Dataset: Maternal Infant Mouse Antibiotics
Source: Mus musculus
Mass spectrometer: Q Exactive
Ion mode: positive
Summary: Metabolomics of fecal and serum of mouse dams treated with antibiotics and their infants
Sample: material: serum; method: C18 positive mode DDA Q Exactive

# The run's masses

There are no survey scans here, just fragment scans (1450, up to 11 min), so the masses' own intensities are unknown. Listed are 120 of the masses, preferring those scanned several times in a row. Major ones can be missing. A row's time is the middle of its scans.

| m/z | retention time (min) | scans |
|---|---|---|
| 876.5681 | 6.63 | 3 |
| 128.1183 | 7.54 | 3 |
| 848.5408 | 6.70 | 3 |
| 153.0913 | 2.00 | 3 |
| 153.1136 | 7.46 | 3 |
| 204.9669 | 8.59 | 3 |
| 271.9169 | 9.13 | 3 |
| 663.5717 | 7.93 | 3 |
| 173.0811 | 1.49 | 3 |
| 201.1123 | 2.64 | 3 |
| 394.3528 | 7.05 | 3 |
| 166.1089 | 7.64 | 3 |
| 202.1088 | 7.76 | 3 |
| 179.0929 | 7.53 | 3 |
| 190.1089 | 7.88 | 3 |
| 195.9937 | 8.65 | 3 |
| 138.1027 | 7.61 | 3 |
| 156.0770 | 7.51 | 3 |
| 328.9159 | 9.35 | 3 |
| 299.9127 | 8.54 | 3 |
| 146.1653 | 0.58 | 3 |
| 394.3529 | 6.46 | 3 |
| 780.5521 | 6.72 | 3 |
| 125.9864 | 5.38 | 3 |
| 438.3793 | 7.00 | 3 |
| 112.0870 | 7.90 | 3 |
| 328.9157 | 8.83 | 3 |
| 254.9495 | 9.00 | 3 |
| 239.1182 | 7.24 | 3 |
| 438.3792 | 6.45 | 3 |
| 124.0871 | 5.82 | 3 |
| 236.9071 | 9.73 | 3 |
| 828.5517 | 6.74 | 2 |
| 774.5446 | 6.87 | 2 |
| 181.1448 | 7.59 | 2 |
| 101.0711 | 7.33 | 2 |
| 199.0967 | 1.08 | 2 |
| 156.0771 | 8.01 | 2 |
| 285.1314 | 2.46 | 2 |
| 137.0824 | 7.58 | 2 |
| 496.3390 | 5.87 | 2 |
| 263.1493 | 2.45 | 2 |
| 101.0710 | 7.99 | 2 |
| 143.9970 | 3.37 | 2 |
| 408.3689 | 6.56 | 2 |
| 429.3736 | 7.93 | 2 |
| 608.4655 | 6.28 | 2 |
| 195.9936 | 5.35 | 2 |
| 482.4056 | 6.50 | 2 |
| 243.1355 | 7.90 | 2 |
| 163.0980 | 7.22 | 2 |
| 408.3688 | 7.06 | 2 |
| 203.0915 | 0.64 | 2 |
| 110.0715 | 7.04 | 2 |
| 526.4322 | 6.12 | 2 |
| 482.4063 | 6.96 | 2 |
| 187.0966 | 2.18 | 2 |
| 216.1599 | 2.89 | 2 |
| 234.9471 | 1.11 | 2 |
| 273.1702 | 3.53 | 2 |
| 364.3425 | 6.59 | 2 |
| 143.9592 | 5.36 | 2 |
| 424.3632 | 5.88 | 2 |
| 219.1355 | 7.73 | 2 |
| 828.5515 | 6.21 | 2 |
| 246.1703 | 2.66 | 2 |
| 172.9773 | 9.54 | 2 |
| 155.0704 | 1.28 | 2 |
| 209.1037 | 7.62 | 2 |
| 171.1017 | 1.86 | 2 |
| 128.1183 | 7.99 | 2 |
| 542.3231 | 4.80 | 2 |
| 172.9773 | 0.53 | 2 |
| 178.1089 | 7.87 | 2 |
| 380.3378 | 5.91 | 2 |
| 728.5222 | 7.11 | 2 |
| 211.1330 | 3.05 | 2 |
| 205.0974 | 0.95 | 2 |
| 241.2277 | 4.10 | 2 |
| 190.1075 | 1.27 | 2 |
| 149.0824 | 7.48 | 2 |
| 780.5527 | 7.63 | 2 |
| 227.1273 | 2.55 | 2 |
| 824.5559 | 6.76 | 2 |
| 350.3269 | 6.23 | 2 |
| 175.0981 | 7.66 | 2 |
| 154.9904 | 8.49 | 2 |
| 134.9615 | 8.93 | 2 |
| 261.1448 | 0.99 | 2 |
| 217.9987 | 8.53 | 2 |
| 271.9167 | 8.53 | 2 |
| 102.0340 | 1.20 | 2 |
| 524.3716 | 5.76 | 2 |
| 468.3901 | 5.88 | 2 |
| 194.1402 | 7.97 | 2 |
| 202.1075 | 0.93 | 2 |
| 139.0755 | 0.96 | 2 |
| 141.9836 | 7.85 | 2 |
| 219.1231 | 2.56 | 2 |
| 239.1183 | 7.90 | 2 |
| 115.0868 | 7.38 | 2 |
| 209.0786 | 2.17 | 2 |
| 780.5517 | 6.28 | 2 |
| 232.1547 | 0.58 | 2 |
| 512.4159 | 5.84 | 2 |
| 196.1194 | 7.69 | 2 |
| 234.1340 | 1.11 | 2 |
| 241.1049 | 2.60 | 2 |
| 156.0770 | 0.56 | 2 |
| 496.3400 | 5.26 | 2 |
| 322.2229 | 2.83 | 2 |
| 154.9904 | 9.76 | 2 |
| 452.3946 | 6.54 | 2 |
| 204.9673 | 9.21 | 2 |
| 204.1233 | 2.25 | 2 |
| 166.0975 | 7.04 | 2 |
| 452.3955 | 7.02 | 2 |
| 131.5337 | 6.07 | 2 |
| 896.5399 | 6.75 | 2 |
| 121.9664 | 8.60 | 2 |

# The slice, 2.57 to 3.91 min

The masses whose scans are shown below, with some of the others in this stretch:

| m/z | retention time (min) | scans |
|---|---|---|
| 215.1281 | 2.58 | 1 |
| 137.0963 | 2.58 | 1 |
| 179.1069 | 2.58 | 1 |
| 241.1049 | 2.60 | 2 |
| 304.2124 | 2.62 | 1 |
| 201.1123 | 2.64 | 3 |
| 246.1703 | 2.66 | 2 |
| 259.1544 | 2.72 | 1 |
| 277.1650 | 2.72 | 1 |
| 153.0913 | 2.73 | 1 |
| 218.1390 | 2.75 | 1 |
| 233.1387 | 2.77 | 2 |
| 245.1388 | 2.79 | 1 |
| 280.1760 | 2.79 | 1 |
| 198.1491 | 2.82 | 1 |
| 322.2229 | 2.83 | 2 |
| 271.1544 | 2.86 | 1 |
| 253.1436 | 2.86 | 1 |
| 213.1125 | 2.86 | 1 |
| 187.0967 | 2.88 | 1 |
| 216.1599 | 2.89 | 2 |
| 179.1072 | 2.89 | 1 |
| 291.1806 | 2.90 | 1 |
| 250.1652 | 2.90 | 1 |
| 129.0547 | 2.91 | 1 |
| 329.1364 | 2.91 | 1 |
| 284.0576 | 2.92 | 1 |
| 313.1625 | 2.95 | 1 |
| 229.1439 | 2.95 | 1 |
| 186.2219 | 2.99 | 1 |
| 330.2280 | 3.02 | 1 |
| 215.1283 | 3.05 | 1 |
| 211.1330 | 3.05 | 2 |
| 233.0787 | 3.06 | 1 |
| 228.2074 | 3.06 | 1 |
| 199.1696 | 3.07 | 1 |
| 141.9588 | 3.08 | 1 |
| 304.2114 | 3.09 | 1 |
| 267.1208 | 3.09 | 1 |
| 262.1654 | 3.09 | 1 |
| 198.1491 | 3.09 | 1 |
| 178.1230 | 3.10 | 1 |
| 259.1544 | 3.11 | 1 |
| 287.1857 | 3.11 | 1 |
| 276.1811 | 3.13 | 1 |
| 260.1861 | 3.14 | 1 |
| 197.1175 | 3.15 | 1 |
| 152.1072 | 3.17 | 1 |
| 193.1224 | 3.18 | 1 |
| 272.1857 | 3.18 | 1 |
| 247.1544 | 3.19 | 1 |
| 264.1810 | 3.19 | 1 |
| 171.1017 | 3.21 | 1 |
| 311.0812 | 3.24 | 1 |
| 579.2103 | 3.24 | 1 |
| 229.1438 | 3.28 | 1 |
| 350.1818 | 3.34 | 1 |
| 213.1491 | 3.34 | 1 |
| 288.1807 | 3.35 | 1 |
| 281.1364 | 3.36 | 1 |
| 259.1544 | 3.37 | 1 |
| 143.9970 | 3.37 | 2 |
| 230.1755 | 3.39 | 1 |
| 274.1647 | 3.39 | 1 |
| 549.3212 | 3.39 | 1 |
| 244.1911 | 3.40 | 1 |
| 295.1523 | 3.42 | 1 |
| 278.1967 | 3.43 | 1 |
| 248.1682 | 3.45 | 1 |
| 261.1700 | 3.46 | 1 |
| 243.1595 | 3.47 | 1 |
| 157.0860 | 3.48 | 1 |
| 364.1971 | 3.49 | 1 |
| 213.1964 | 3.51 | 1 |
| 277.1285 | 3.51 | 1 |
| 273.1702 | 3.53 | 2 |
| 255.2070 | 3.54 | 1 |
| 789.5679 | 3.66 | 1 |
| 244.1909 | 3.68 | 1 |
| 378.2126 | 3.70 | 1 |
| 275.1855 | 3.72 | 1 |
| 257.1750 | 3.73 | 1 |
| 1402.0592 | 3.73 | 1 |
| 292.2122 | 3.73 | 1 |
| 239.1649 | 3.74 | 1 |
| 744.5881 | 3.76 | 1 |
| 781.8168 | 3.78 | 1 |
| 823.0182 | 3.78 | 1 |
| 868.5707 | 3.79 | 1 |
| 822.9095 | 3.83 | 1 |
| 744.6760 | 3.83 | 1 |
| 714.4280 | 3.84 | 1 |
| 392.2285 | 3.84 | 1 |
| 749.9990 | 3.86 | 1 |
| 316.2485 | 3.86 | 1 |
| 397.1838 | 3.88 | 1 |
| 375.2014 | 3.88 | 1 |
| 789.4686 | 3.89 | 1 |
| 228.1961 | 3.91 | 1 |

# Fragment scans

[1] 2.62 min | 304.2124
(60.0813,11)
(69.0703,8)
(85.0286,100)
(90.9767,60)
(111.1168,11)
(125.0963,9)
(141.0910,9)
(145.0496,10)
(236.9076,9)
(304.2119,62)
acylcarnitine; CAR 8:0;O; C15H29NO5; [M+H]+.
Assigned peaks:
- 60.0813: C3H10N+
- 69.0703: C5H9+
- 85.0286: C4H5O2+
- 111.1168: C8H15+
- 125.0963: C8H13O+
- 141.0910: C8H13O2+
- 145.0496: C6H9O4+
- 304.2119: C15H30NO5+ (precursor)

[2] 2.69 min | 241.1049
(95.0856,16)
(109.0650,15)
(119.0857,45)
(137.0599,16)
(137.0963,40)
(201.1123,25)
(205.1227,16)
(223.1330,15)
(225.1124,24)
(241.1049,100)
C10H18NaO5+; most likely C10H18O5 as [M+Na]+. No structure assigned. This ion alone may not settle the call.
Assigned peaks:
- 95.0856: C7H11+
- 109.0650: C7H9O+
- 119.0857: C9H11+
- 137.0599: C8H9O2+
- 137.0963: C9H13O+
- 201.1123: C10H17O4+ (loss of HNaO)
- 241.1049: C10H18NaO5+ (precursor)

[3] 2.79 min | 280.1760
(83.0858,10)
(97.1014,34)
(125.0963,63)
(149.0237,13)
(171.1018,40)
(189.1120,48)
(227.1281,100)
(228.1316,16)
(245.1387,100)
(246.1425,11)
C12H26NO6+; most likely C12H22O6 as [M+NH4]+. No structure assigned.
Assigned peaks:
- 83.0858: C6H11+
- 97.1014: C7H13+
- 125.0963: C8H13O+
- 171.1018: C9H15O3+
- 189.1120: C9H17O4+ (loss of C3H9NO2)
- 227.1281: C12H19O4+ (loss of 2 H2O + NH3)
- 245.1387: C12H21O5+ (loss of H2O + NH3)

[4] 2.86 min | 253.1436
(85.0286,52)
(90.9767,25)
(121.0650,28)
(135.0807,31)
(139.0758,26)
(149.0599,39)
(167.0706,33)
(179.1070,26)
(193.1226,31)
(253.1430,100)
The ion is C14H21O4+.
Assigned peaks:
- 85.0286: C4H5O2+
- 121.0650: C8H9O+
- 135.0807: C9H11O+
- 139.0758: C8H11O2+
- 149.0599: C9H9O2+
- 167.0706: C9H11O3+ (loss of C5H10O)
- 179.1070: C11H15O2+ (loss of C3H6O2)
- 193.1226: C12H17O2+ (loss of C2H4O2)
- 253.1430: C14H21O4+ (precursor)

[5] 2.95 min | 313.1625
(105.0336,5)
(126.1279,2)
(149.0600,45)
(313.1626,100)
C14H26NaO6+; most likely C14H26O6 as [M+Na]+. No structure assigned. This ion alone may not settle the call.
Assigned peaks:
- 105.0336: C7H5O+
- 149.0600: C9H9O2+
- 313.1626: C14H26NaO6+ (precursor)

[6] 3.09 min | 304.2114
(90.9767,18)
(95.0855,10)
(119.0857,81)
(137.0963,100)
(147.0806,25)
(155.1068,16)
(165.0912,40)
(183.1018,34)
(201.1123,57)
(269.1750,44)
C15H30NO5+; most likely C15H26O5 as [M+NH4]+. No structure assigned.
Assigned peaks:
- 95.0855: C7H11+
- 119.0857: C9H11+
- 137.0963: C9H13O+
- 147.0806: C10H11O+
- 155.1068: C9H15O2+
- 165.0912: C10H13O2+
- 201.1123: C10H17O4+
- 269.1750: C15H25O4+ (loss of H2O + NH3)

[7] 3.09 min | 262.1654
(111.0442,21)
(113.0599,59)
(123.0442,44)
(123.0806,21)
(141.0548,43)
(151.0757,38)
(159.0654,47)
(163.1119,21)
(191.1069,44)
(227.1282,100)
C12H24NO5+; most likely C12H20O5 as [M+NH4]+. No structure assigned.
Assigned peaks:
- 111.0442: C6H7O2+
- 113.0599: C6H9O2+
- 123.0442: C7H7O2+
- 123.0806: C8H11O+
- 141.0548: C7H9O3+
- 151.0757: C9H11O2+
- 159.0654: C7H11O4+
- 163.1119: C11H15O+
- 191.1069: C12H15O2+
- 227.1282: C12H19O4+ (loss of H2O + NH3)

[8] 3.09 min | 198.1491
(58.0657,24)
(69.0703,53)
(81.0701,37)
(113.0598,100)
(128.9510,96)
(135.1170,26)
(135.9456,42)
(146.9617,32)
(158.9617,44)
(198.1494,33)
The ion is C11H20NO2+.
Assigned peaks:
- 58.0657: C3H8N+
- 69.0703: C5H9+
- 81.0701: C6H9+
- 113.0598: C6H9O2+ (loss of C5H11N)
- 135.1170: C10H15+ (loss of CH5NO2)
- 198.1494: C11H20NO2+ (precursor)

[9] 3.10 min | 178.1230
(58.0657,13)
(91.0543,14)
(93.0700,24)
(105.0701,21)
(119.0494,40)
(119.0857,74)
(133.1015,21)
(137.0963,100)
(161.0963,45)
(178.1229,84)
The ion is C11H16NO+.
Assigned peaks:
- 58.0657: C3H8N+
- 91.0543: C7H7+ (loss of C4H9NO)
- 93.0700: C7H9+ (loss of C4H7NO)
- 105.0701: C8H9+ (loss of C3H7NO)
- 119.0494: C8H7O+ (loss of C3H9N)
- 119.0857: C9H11+ (loss of C2H5NO)
- 133.1015: C10H13+ (loss of CH3NO)
- 137.0963: C9H13O+ (loss of C2H3N)
- 161.0963: C11H13O+ (loss of NH3)
- 178.1229: C11H16NO+ (precursor)

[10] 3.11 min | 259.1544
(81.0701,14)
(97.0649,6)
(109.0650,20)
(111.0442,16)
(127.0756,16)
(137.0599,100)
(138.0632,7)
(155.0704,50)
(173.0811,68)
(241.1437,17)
The ion is C13H23O5+.
Assigned peaks:
- 81.0701: C6H9+
- 97.0649: C6H9O+
- 109.0650: C7H9O+
- 111.0442: C6H7O2+
- 127.0756: C7H11O2+
- 137.0599: C8H9O2+
- 155.0704: C8H11O3+
- 173.0811: C8H13O4+ (loss of C5H10O)
- 241.1437: C13H21O4+ (loss of H2O)

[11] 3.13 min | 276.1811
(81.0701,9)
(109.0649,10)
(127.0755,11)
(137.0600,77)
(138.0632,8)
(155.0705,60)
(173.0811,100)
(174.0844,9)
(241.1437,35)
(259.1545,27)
C13H26NO5+; most likely C13H22O5 as [M+NH4]+. No structure assigned.
Assigned peaks:
- 81.0701: C6H9+
- 109.0649: C7H9O+
- 127.0755: C7H11O2+
- 137.0600: C8H9O2+
- 173.0811: C8H13O4+
- 241.1437: C13H21O4+ (loss of H2O + NH3)
- 259.1545: C13H23O5+ (loss of NH3)

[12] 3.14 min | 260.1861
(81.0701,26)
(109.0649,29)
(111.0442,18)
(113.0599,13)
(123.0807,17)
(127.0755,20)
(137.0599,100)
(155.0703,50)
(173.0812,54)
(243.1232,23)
C13H26NO4+; most likely C13H22O4 as [M+NH4]+. No structure assigned.
Assigned peaks:
- 81.0701: C6H9+
- 109.0649: C7H9O+
- 111.0442: C6H7O2+
- 113.0599: C6H9O2+
- 123.0807: C8H11O+
- 127.0755: C7H11O2+
- 137.0599: C8H9O2+
- 173.0812: C8H13O4+ (loss of C5H13N)

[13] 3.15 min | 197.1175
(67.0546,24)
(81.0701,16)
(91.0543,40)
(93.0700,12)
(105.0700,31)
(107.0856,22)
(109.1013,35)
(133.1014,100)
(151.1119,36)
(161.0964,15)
The ion is C11H17O3+.
Assigned peaks:
- 67.0546: C5H7+
- 81.0701: C6H9+
- 91.0543: C7H7+
- 93.0700: C7H9+
- 105.0700: C8H9+ (loss of C3H8O3)
- 107.0856: C8H11+ (loss of C3H6O3)
- 109.1013: C8H13+ (loss of C3H4O3)
- 133.1014: C10H13+ (loss of CH2O2 + H2O)
- 151.1119: C10H15O+ (loss of CH2O2)
- 161.0964: C11H13O+ (loss of 2 H2O)

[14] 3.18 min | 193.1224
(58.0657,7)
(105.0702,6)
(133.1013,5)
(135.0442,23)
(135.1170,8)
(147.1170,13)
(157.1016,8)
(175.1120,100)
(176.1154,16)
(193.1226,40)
C12H17O2+; most likely C12H16O2 as [M+H]+. No structure assigned.
Assigned peaks:
- 105.0702: C8H9+ (loss of C4H8O2)
- 133.1013: C10H13+ (loss of C2H4O2)
- 135.0442: C8H7O2+ (loss of C4H10)
- 135.1170: C10H15+ (loss of C2H2O2)
- 147.1170: C11H15+ (loss of CH2O2)
- 157.1016: C12H13+ (loss of 2 H2O)
- 175.1120: C12H15O+ (loss of H2O)
- 193.1226: C12H17O2+ (precursor)

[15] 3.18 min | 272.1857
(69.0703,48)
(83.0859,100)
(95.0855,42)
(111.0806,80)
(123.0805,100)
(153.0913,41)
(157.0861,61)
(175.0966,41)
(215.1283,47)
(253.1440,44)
The ion is C14H26NO4+.
Assigned peaks:
- 69.0703: C5H9+
- 83.0859: C6H11+
- 95.0855: C7H11+
- 111.0806: C7H11O+
- 123.0805: C8H11O+
- 153.0913: C9H13O2+
- 157.0861: C8H13O3+
- 175.0966: C8H15O4+ (loss of C6H11N)
- 215.1283: C11H19O4+ (loss of C3H7N)

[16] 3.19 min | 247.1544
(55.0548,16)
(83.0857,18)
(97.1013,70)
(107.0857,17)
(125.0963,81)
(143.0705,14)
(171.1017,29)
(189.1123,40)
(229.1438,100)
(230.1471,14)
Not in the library, but it fragments like Azelaic acid (O=C(O)CCCCCCCC(=O)O) offset by +58.0419 = +C3H6O. 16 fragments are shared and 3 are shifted. So [M+H]+ of C12H22O5. The formula is firmer than the structure.
Assigned peaks:
- 55.0548: C4H7+
- 83.0857: C6H11+
- 97.1013: C7H13+
- 107.0857: C8H11+
- 125.0963: C8H13O+
- 171.1017: C9H15O3+ (loss of C3H8O2)
- 229.1438: C12H21O4+ (loss of H2O)

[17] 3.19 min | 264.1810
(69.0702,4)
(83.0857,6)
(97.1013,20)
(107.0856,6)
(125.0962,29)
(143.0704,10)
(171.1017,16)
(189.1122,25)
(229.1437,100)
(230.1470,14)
Comes out with scan 16, and the two masses fit one molecule, C12H22O5, as [M+H]+ there and [M+NH4]+ here. Tentatively 9-(3-hydroxypropoxy)-9-oxononanoic acid, O=C(O)CCCCCCCC(=O)OCCCO or a related isomer (C12H22O5, [M+NH4]+).
Ranked candidates for C12H22O5 [M+NH4]+:
- 9-(3-hydroxypropoxy)-9-oxononanoic acid, O=C(O)CCCCCCCC(=O)OCCCO, p=0.31
- 9-(2-hydroxypropoxy)-9-oxononanoic acid, CC(O)COC(=O)CCCCCCCC(=O)O, p=0.19
- not listed, p=0.50
Assigned peaks:
- 69.0702: C5H9+
- 83.0857: C6H11+
- 97.1013: C7H13+
- 107.0856: C8H11+
- 125.0962: C8H13O+
- 143.0704: C7H11O3+
- 171.1017: C9H15O3+
- 189.1122: C9H17O4+ (loss of C3H9NO)
- 229.1437: C12H21O4+ (loss of H2O + NH3)

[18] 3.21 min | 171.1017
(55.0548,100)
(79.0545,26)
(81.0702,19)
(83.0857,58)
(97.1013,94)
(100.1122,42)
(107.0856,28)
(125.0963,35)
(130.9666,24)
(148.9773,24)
The ion is C9H15O3+.
Assigned peaks:
- 55.0548: C4H7+
- 79.0545: C6H7+ (loss of C3H8O3)
- 81.0702: C6H9+ (loss of C3H6O3)
- 83.0857: C6H11+ (loss of C3H4O3)
- 97.1013: C7H13+ (loss of C2H2O3)
- 107.0856: C8H11+ (loss of CH2O2 + H2O)
- 125.0963: C8H13O+ (loss of CH2O2)

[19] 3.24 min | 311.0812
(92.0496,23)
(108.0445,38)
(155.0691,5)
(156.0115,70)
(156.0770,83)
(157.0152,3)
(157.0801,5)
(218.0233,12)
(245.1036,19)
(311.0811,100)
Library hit: Sulfadimethoxine; C12H14N4O4S; [M+H]+; COc1cc(NS(=O)(=O)c2ccc(N)cc2)nc(OC)n1. Could also be Sulfadoxine (COc1ncnc(NS(=O)(=O)c2ccc(N)cc2)c1OC). Compound class: Benzenoids / Benzene and substituted derivatives.
Assigned peaks:
- 92.0496: C6H6N+
- 108.0445: C6H6NO+
- 156.0115: C6H6NO2S+
- 156.0770: C6H10N3O2+
- 218.0233: C6H8N3O4S+ (loss of C6H7N)
- 245.1036: C12H13N4O2+ (loss of H2O2S)
- 311.0811: C12H15N4O4S+ (precursor)

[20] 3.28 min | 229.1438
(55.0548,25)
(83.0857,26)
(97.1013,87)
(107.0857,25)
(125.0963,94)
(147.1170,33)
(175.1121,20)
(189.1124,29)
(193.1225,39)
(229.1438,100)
C12H21O4+; most likely C12H20O4 as [M+H]+. No structure assigned.
Ranked candidates for C12H20O4 [M+H]+:
- 9-oxo-9-prop-2-enoxynonanoic acid, C=CCOC(=O)CCCCCCCC(=O)O (in silico), p=0.07
- 1,5-dioxacyclotetradecane-6,14-dione, O=C1CCCCCCCC(=O)OCCCO1, p=0.04
- 9,11-dioxododecanoic acid, CC(=O)CC(=O)CCCCCCCC(=O)O, p=0.04
- 2-methyl-1,4-dioxacyclotridecane-5,13-dione, CC1COC(=O)CCCCCCCC(=O)O1, p=0.03
- not listed, p=0.82
Assigned peaks:
- 55.0548: C4H7+
- 83.0857: C6H11+
- 97.1013: C7H13+
- 107.0857: C8H11+
- 125.0963: C8H13O+
- 147.1170: C11H15+
- 175.1121: C12H15O+ (loss of 3 H2O)
- 189.1124: C9H17O4+ (loss of C3H4)
- 193.1225: C12H17O2+ (loss of 2 H2O)
- 229.1438: C12H21O4+ (precursor)

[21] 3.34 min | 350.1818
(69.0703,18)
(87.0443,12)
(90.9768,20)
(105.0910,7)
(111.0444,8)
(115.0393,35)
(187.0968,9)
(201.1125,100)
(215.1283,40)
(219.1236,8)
C15H28NO8+; most likely C15H24O8 as [M+NH4]+. No structure assigned.
Ranked candidates for C15H24O8 [M+NH4]+:
- CC(C)(COC(=O)CCCC(=O)O)COC(=O)CCCC(=O)O (in silico), p=0.09
- COC(=O)CCC(=O)OCC(C)(C)COC(=O)CCC(=O)OC (in silico), p=0.04
- not listed, p=0.87
Assigned peaks:
- 69.0703: C5H9+
- 87.0443: C4H7O2+
- 105.0910: C5H13O2+
- 111.0444: C6H7O2+
- 115.0393: C5H7O3+
- 187.0968: C9H15O4+
- 201.1125: C10H17O4+
- 215.1283: C11H19O4+
- 219.1236: C10H19O5+

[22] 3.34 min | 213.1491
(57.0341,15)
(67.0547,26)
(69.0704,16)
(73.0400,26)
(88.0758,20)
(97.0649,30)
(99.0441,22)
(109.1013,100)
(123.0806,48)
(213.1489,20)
The ion is C12H21O3+.
Assigned peaks:
- 57.0341: C3H5O+
- 67.0547: C5H7+
- 69.0704: C5H9+
- 97.0649: C6H9O+
- 99.0441: C5H7O2+
- 109.1013: C8H13+
- 123.0806: C8H11O+ (loss of C4H10O2)
- 213.1489: C12H21O3+ (precursor)

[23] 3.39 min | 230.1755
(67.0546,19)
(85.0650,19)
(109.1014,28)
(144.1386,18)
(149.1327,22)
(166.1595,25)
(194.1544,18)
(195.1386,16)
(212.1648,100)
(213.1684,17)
The ion is C12H24NO3+.
Assigned peaks:
- 67.0546: C5H7+
- 85.0650: C5H9O+
- 109.1014: C8H13+
- 144.1386: C8H18NO+ (loss of C4H6O2)
- 149.1327: C11H17+
- 166.1595: C11H20N+ (loss of CH2O2 + H2O)
- 194.1544: C12H20NO+ (loss of 2 H2O)
- 195.1386: C12H19O2+ (loss of H2O + NH3)
- 212.1648: C12H22NO2+ (loss of H2O)

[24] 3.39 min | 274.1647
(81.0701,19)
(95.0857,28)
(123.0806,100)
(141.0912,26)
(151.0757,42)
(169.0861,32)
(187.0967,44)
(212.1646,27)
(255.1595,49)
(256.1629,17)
Small ions: 169.0861 C9H13O3+, 141.0912 C8H13O2+, 123.0806 C8H11O+, 95.0857 C7H11+, 81.0701 C6H9+. No confident formula. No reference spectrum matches.

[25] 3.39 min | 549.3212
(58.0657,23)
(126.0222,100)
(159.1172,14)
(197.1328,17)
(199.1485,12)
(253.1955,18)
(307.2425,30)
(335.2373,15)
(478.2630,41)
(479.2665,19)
C26H49N2O8S+; most likely C26H45NO8S as [M+NH4]+. No structure assigned. Likely class: Steroids and steroid derivatives.
Ranked candidates for C26H45NO8S [M+NH4]+:
- CC(CC(O)C(=O)NCCS(=O)(=O)O)C1CCC2C3C(O)CC4CC(O)CCC4(C)C3CC(O)C12C, p=0.11
- CC(CC(O)C(=O)NCCS(=O)(=O)O)C1CC(O)C2C3C(O)CC4CC(O)CCC4(C)C3CCC12C, p=0.03
- not listed, p=0.86
Assigned peaks:
- 58.0657: C3H8N+
- 126.0222: C2H8NO3S+
- 159.1172: C12H15+
- 197.1328: C15H17+
- 199.1485: C15H19+
- 253.1955: C19H25+
- 478.2630: C26H40NO5S+

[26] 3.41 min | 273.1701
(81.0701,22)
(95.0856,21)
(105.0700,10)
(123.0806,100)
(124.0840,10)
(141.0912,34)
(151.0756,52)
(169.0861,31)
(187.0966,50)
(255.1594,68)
The ion is C14H25O5+.
Assigned peaks:
- 81.0701: C6H9+
- 95.0856: C7H11+
- 105.0700: C8H9+
- 123.0806: C8H11O+
- 141.0912: C8H13O2+
- 169.0861: C9H13O3+
- 187.0966: C9H15O4+ (loss of C5H10O)
- 255.1594: C14H23O4+ (loss of H2O)

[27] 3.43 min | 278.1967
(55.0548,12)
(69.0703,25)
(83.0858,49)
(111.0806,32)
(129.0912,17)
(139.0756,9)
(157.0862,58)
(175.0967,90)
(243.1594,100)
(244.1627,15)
C13H28NO5+; most likely C13H24O5 as [M+NH4]+. No structure assigned. Likely class: Hydroxy acids and derivatives.
Ranked candidates for C13H24O5 [M+NH4]+:
- CC(C)(CO)COC(=O)CCCCCCC(=O)O (in silico), p=0.17
- 8-(5-hydroxypentoxy)-8-oxooctanoic acid, O=C(O)CCCCCCC(=O)OCCCCCO, p=0.08
- not listed, p=0.75
Assigned peaks:
- 55.0548: C4H7+
- 69.0703: C5H9+
- 83.0858: C6H11+
- 111.0806: C7H11O+
- 129.0912: C7H13O2+
- 139.0756: C8H11O2+
- 175.0967: C8H15O4+
- 243.1594: C13H23O4+ (loss of H2O + NH3)

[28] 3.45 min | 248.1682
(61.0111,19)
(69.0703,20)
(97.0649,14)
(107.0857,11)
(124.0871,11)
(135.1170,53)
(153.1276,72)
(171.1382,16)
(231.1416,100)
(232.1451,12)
The ion is C12H26NO2S+.
Assigned peaks:
- 61.0111: C2H5S+
- 69.0703: C5H9+
- 97.0649: C6H9O+
- 107.0857: C8H11+
- 135.1170: C10H15+
- 153.1276: C10H17O+
- 171.1382: C10H19O2+ (loss of C2H7NS)
- 231.1416: C12H23O2S+ (loss of NH3)

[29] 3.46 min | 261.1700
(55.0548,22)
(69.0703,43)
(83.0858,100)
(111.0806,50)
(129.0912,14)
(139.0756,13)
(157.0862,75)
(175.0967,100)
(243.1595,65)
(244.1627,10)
Elutes with scan 27, and the two masses fit one molecule, C13H24O5, as [M+NH4]+ there and [M+H]+ here. That would make the ion C13H25O5+.
Ranked candidates for C13H24O5 [M+H]+:
- CC(C)(CO)COC(=O)CCCCCCC(=O)O (in silico), p=0.12
- 8-(5-hydroxypentoxy)-8-oxooctanoic acid, O=C(O)CCCCCCC(=O)OCCCCCO, p=0.06
- not listed, p=0.82
Assigned peaks:
- 55.0548: C4H7+
- 69.0703: C5H9+
- 83.0858: C6H11+
- 111.0806: C7H11O+
- 129.0912: C7H13O2+
- 139.0756: C8H11O2+
- 157.0862: C8H13O3+
- 175.0967: C8H15O4+ (loss of C5H10O)
- 243.1595: C13H23O4+ (loss of H2O)

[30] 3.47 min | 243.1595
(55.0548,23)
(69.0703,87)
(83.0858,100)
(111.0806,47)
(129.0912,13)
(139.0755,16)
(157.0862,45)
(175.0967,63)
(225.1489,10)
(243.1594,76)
Elutes with scan 27, and the two masses fit one molecule, C13H24O5, as [M+NH4]+ there and [M+H-H2O]+ here. That would make the ion C13H23O4+.
Assigned peaks:
- 55.0548: C4H7+
- 69.0703: C5H9+
- 83.0858: C6H11+
- 111.0806: C7H11O+
- 129.0912: C7H13O2+
- 139.0755: C8H11O2+
- 157.0862: C8H13O3+ (loss of C5H10O)
- 175.0967: C8H15O4+ (loss of C5H8)
- 225.1489: C13H21O3+ (loss of H2O)
- 243.1594: C13H23O4+ (precursor)

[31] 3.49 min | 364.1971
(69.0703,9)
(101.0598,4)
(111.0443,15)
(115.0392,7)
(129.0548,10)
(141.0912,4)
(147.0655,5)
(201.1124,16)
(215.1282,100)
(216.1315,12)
C16H30NO8+; most likely C16H26O8 as [M+NH4]+. No structure assigned. Likely class: Carboxylic acids and derivatives.
Assigned peaks:
- 69.0703: C5H9+
- 101.0598: C5H9O2+
- 111.0443: C6H7O2+
- 115.0392: C5H7O3+
- 129.0548: C6H9O3+
- 141.0912: C8H13O2+
- 147.0655: C6H11O4+
- 201.1124: C10H17O4+
- 215.1282: C11H19O4+

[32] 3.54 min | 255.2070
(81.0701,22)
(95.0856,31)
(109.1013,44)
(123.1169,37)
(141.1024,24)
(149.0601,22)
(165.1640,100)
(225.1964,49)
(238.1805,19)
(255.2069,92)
The ion is C14H27N2O2+.
Assigned peaks:
- 81.0701: C6H9+
- 95.0856: C7H11+
- 109.1013: C8H13+
- 123.1169: C9H15+
- 141.1024: C7H13N2O+
- 165.1640: C12H21+ (loss of C2H6N2O2)
- 225.1964: C13H25N2O+ (loss of CH2O)
- 238.1805: C14H24NO2+ (loss of NH3)
- 255.2069: C14H27N2O2+ (precursor)

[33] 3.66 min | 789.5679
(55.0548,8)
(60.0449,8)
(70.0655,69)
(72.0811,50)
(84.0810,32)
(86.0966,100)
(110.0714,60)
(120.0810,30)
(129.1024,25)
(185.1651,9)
Small ions: 129.1024 C6H13N2O+, 120.0810 C8H10N+, 110.0714 C5H8N3+, 86.0966 C5H12N+, 84.0810 C5H10N+, 72.0811 C4H10N+, 70.0655 C4H8N+, 60.0449 C2H6NO+, 55.0548 C4H7+. Possible markers: 120.0810 (phenylalanine immonium), 110.0714 (histidine immonium), 84.0810 (lysine or pipecolate immonium). No confident formula. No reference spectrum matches.

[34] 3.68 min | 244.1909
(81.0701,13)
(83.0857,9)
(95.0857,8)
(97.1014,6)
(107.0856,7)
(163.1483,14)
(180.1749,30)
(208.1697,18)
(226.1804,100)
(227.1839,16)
C13H26NO3+; most likely C13H25NO3 as [M+H]+. No structure assigned. Likely class: Fatty Acyls.
Ranked candidates for C13H25NO3 [M+H]+:
- 13-amino-13-oxotridecanoic acid, NC(=O)CCCCCCCCCCCC(=O)O (in silico), p=0.21
- not listed, p=0.79
Assigned peaks:
- 81.0701: C6H9+
- 83.0857: C6H11+
- 95.0857: C7H11+
- 97.1014: C7H13+
- 107.0856: C8H11+
- 163.1483: C12H19+
- 180.1749: C12H22N+ (loss of CH2O2 + H2O)
- 208.1697: C13H22NO+ (loss of 2 H2O)
- 226.1804: C13H24NO2+ (loss of H2O)

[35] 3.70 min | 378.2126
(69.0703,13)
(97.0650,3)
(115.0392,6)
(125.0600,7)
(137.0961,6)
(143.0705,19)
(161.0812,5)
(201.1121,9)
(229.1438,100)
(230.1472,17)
C17H32NO8+; most likely C17H28O8 as [M+NH4]+. No structure assigned.
Ranked candidates for C17H28O8 [M+NH4]+:
- CC(C)(COC(=O)CCCCCC(=O)O)COC(=O)CCCC(=O)O (in silico), p=0.15
- not listed, p=0.85
Assigned peaks:
- 69.0703: C5H9+
- 115.0392: C5H7O3+
- 125.0600: C7H9O2+
- 137.0961: C9H13O+
- 143.0705: C7H11O3+
- 161.0812: C7H13O4+
- 201.1121: C10H17O4+
- 229.1438: C12H21O4+

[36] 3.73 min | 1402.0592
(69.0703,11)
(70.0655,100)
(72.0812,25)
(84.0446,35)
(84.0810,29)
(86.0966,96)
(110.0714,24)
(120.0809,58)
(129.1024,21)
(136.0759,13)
Small ions: 136.0759 C8H10NO+, 129.1024 C6H13N2O+, 120.0809 C8H10N+, 110.0714 C5H8N3+, 86.0966 C5H12N+, 84.0810 C5H10N+, 84.0446 C4H6NO+, 72.0812 C4H10N+, 70.0655 C4H8N+, 69.0703 C5H9+. Possible markers: 120.0809 (phenylalanine immonium), 110.0714 (histidine immonium), 86.0966 (leucine or isoleucine immonium). No confident formula. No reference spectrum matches.

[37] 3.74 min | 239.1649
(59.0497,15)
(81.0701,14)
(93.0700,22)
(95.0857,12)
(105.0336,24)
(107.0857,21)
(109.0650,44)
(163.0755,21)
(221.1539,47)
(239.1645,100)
The ion is C14H23O3+.
Assigned peaks:
- 59.0497: C3H7O+
- 81.0701: C6H9+
- 93.0700: C7H9+
- 95.0857: C7H11+
- 105.0336: C7H5O+
- 107.0857: C8H11+
- 109.0650: C7H9O+
- 221.1539: C14H21O2+ (loss of H2O)
- 239.1645: C14H23O3+ (precursor)

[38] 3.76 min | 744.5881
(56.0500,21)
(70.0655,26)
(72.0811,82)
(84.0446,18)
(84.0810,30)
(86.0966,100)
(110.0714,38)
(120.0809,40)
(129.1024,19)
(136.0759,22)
Small ions: 136.0759 C8H10NO+, 129.1024 C6H13N2O+, 120.0809 C8H10N+, 110.0714 C5H8N3+, 86.0966 C5H12N+, 84.0810 C5H10N+, 84.0446 C4H6NO+, 72.0811 C4H10N+, 70.0655 C4H8N+, 56.0500 C3H6N+. Possible markers: 136.0759 (tyrosine immonium), 120.0809 (phenylalanine immonium), 110.0714 (histidine immonium). No confident formula. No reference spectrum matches.

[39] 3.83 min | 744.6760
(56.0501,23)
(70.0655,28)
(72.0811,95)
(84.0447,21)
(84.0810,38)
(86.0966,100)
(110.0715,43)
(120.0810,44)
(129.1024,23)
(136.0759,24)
Small ions: 136.0759 C8H10NO+, 129.1024 C6H13N2O+, 120.0810 C8H10N+, 110.0715 C5H8N3+, 86.0966 C5H12N+, 84.0810 C5H10N+, 84.0447 C4H6NO+, 72.0811 C4H10N+, 70.0655 C4H8N+. Possible markers: 136.0759 (tyrosine immonium), 120.0810 (phenylalanine immonium), 110.0715 (histidine immonium). No confident formula. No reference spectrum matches.

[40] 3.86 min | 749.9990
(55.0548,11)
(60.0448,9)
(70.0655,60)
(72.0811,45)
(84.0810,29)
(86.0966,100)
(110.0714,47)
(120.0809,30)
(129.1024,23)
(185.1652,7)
Small ions: 129.1024 C6H13N2O+, 120.0809 C8H10N+, 110.0714 C5H8N3+, 86.0966 C5H12N+, 84.0810 C5H10N+, 72.0811 C4H10N+, 70.0655 C4H8N+, 60.0448 C2H6NO+. Possible markers: 120.0809 (phenylalanine immonium), 110.0714 (histidine immonium), 86.0966 (leucine or isoleucine immonium). No confident formula. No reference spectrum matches.

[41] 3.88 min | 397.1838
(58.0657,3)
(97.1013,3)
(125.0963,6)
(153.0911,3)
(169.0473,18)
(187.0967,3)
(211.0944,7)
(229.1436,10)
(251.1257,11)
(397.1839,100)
C18H30NaO8+; most likely C18H30O8 as [M+Na]+. No structure assigned. Likely class: Carboxylic acids and derivatives.
Ranked candidates for C18H30O8 [M+Na]+:
- CC(COC(=O)CCCCC(=O)O)OC(=O)CCCCCCCC(=O)O (in silico), p=0.07
- CC(COC(=O)CCCCCCCC(=O)O)OC(=O)CCCCC(=O)O (in silico), p=0.03
- not listed, p=0.90
Assigned peaks:
- 97.1013: C7H13+
- 125.0963: C8H13O+
- 153.0911: C9H13O2+
- 169.0473: C6H10NaO4+
- 187.0967: C9H15O4+
- 211.0944: C9H16NaO4+
- 229.1436: C12H21O4+
- 251.1257: C12H20NaO4+
- 397.1839: C18H30NaO8+ (precursor)

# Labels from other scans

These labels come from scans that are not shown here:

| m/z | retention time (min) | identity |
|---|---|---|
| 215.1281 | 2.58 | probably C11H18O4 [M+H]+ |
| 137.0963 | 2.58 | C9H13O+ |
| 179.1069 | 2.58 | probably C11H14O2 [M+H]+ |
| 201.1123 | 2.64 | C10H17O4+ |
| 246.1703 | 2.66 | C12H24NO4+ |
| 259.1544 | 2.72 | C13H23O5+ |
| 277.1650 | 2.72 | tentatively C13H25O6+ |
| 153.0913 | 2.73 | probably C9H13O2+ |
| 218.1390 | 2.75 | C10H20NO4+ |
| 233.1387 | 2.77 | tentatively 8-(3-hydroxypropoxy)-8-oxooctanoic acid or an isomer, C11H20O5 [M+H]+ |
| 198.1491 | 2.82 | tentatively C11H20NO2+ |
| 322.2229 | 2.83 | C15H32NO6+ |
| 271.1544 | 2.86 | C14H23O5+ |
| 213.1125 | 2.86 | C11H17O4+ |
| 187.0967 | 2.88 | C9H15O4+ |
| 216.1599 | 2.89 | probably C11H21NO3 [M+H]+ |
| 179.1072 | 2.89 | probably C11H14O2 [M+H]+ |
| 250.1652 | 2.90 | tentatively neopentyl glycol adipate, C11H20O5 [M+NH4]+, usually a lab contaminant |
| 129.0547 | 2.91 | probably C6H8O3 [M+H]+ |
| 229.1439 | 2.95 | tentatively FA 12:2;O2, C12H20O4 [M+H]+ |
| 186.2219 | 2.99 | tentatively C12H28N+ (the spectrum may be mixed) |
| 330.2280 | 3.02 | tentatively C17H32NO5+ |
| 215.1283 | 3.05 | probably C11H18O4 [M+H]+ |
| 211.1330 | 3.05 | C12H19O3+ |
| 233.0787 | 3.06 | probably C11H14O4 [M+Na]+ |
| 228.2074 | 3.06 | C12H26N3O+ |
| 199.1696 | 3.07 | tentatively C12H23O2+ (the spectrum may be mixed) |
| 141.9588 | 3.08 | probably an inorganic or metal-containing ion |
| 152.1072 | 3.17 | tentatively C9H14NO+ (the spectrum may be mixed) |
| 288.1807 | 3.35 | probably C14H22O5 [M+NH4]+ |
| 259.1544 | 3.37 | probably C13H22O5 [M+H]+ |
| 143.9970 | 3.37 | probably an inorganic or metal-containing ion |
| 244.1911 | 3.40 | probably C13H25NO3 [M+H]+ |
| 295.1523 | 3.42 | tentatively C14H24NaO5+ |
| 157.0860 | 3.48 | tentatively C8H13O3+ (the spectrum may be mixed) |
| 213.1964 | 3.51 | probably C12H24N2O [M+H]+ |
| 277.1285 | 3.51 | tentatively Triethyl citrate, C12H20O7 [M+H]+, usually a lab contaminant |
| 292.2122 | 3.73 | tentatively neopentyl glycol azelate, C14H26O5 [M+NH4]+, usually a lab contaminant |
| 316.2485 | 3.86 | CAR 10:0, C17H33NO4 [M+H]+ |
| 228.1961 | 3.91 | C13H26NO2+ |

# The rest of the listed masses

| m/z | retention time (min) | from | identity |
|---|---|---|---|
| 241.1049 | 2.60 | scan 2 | probably C10H18O5 [M+Na]+ |
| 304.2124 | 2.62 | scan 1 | CAR 8:0;O, C15H29NO5 [M+H]+ |
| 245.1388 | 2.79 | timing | probably [M+H-H2O]+ of the molecule that gives 280.1760 (C12H22O6) |
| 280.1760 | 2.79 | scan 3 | probably C12H22O6 [M+NH4]+ |
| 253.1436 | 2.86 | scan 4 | C14H21O4+ |
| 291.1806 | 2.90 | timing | probably [M+H]+ of the molecule that gives 313.1625 (C14H26O6) |
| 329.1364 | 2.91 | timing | probably [M+K]+ of the molecule that gives 313.1625 (C14H26O6) |
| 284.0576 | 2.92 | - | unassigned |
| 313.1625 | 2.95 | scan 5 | probably C14H26O6 [M+Na]+ |
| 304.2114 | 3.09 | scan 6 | probably C15H26O5 [M+NH4]+ |
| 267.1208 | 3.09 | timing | probably [M+Na]+ of the molecule that gives 262.1654 (C12H20O5) |
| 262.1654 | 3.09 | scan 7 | probably C12H20O5 [M+NH4]+ |
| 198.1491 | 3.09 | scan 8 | C11H20NO2+ |
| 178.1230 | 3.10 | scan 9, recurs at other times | C11H16NO+ (perhaps background, or a peak's tail) |
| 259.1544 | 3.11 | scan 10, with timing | probably [M+H]+ of the molecule that gives 276.1811 (C13H22O5) |
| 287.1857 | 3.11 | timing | probably [M+H]+ of the molecule that gives 304.2114 (C15H26O5) |
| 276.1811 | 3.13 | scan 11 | probably C13H22O5 [M+NH4]+ |
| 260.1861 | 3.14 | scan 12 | probably C13H22O4 [M+NH4]+ |
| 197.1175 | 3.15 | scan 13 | C11H17O3+ |
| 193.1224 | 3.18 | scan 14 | probably C12H16O2 [M+H]+ |
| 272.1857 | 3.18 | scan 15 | C14H26NO4+ |
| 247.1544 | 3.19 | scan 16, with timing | probably [M+H]+ of the molecule that gives 264.1810 (tentatively 9-(3-hydroxypropoxy)-9-oxononanoic acid or an isomer), usually a lab contaminant |
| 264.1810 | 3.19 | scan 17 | tentatively 9-(3-hydroxypropoxy)-9-oxononanoic acid or an isomer, C12H22O5 [M+NH4]+, usually a lab contaminant |
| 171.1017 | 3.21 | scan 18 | C9H15O3+ |
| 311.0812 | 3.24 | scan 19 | putatively Sulfadimethoxine or an isomer, C12H14N4O4S [M+H]+, often an added standard |
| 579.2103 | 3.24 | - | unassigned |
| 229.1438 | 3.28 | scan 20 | probably C12H20O4 [M+H]+ |
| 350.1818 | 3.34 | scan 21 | probably C15H24O8 [M+NH4]+ |
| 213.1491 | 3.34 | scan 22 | C12H21O3+ |
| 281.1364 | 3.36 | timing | probably [M+Na]+ of the molecule that gives 259.1544 (C13H22O5) |
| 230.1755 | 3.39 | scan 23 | C12H24NO3+ |
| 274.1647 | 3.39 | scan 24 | unassigned |
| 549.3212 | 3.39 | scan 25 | probably C26H45NO8S [M+NH4]+ |
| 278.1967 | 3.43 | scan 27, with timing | probably [M+NH4]+ of the molecule that gives 261.1700 (C13H24O5) |
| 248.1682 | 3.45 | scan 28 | C12H26NO2S+ |
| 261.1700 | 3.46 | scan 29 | probably C13H24O5 [M+H]+ |
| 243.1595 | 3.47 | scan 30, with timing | probably [M+H-H2O]+ of the molecule that gives 261.1700 (C13H24O5) |
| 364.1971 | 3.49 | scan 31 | probably C16H26O8 [M+NH4]+ |
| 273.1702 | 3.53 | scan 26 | C14H25O5+ |
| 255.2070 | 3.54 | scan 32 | C14H27N2O2+ |
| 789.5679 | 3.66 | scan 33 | unassigned |
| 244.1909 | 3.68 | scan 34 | probably C13H25NO3 [M+H]+ |
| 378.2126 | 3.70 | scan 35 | probably C17H28O8 [M+NH4]+ |
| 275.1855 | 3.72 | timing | probably [M+H]+ of the molecule that gives 292.2122 (tentatively neopentyl glycol azelate), usually a lab contaminant |
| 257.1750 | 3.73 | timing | probably [M+H-H2O]+ of the molecule that gives 292.2122 (tentatively neopentyl glycol azelate), usually a lab contaminant |
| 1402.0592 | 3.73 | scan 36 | unassigned |
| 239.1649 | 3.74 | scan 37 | C14H23O3+ |
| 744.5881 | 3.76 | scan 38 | unassigned |
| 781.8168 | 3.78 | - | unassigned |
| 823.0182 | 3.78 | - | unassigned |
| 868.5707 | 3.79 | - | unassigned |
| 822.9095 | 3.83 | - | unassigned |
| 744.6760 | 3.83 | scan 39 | unassigned |
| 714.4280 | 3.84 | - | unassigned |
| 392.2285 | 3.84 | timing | probably [M+NH4]+ of the molecule that gives 397.1838 (C18H30O8) |
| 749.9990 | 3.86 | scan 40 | unassigned |
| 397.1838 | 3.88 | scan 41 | probably C18H30O8 [M+Na]+ |
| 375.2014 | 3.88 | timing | probably [M+H]+ of the molecule that gives 397.1838 (C18H30O8) |
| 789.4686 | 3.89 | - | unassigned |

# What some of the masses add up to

- At 2.79 min, 2 masses probably come from one molecule, C12H22O6: 280.1760 [M+NH4]+ and 245.1388 [M+H-H2O]+.
- At 2.95 min, 3 masses probably come from one molecule, C14H26O6: 313.1625 [M+Na]+, 291.1806 [M+H]+ and 329.1364 [M+K]+.
- At 3.09 min, 2 masses probably come from one molecule, C15H26O5: 304.2114 [M+NH4]+ and 287.1857 [M+H]+.
- At 3.09 min, 2 masses probably come from one molecule, C12H20O5: 262.1654 [M+NH4]+ and 267.1208 [M+Na]+.
- At 3.13 min, 2 masses probably come from one molecule, C13H22O5: 276.1811 [M+NH4]+ and 259.1544 [M+H]+.
- At 3.19 min, 2 masses probably come from one molecule, tentatively 9-(3-hydroxypropoxy)-9-oxononanoic acid or an isomer (C12H22O5), usually a lab contaminant: 264.1810 [M+NH4]+ and 247.1544 [M+H]+.
- At 3.37 min, 2 masses probably come from one molecule, C13H22O5: 259.1544 [M+H]+ and 281.1364 [M+Na]+.
- At 3.46 min, 3 masses probably come from one molecule, C13H24O5: 261.1700 [M+H]+, 278.1967 [M+NH4]+ and 243.1595 [M+H-H2O]+.
- At 3.73 min, 3 masses probably come from one molecule, tentatively neopentyl glycol azelate (C14H26O5), usually a lab contaminant: 292.2122 [M+NH4]+, 275.1855 [M+H]+ and 257.1750 [M+H-H2O]+.
- At 3.88 min, 3 masses probably come from one molecule, C18H30O8: 397.1838 [M+Na]+, 375.2014 [M+H]+ and 392.2285 [M+NH4]+.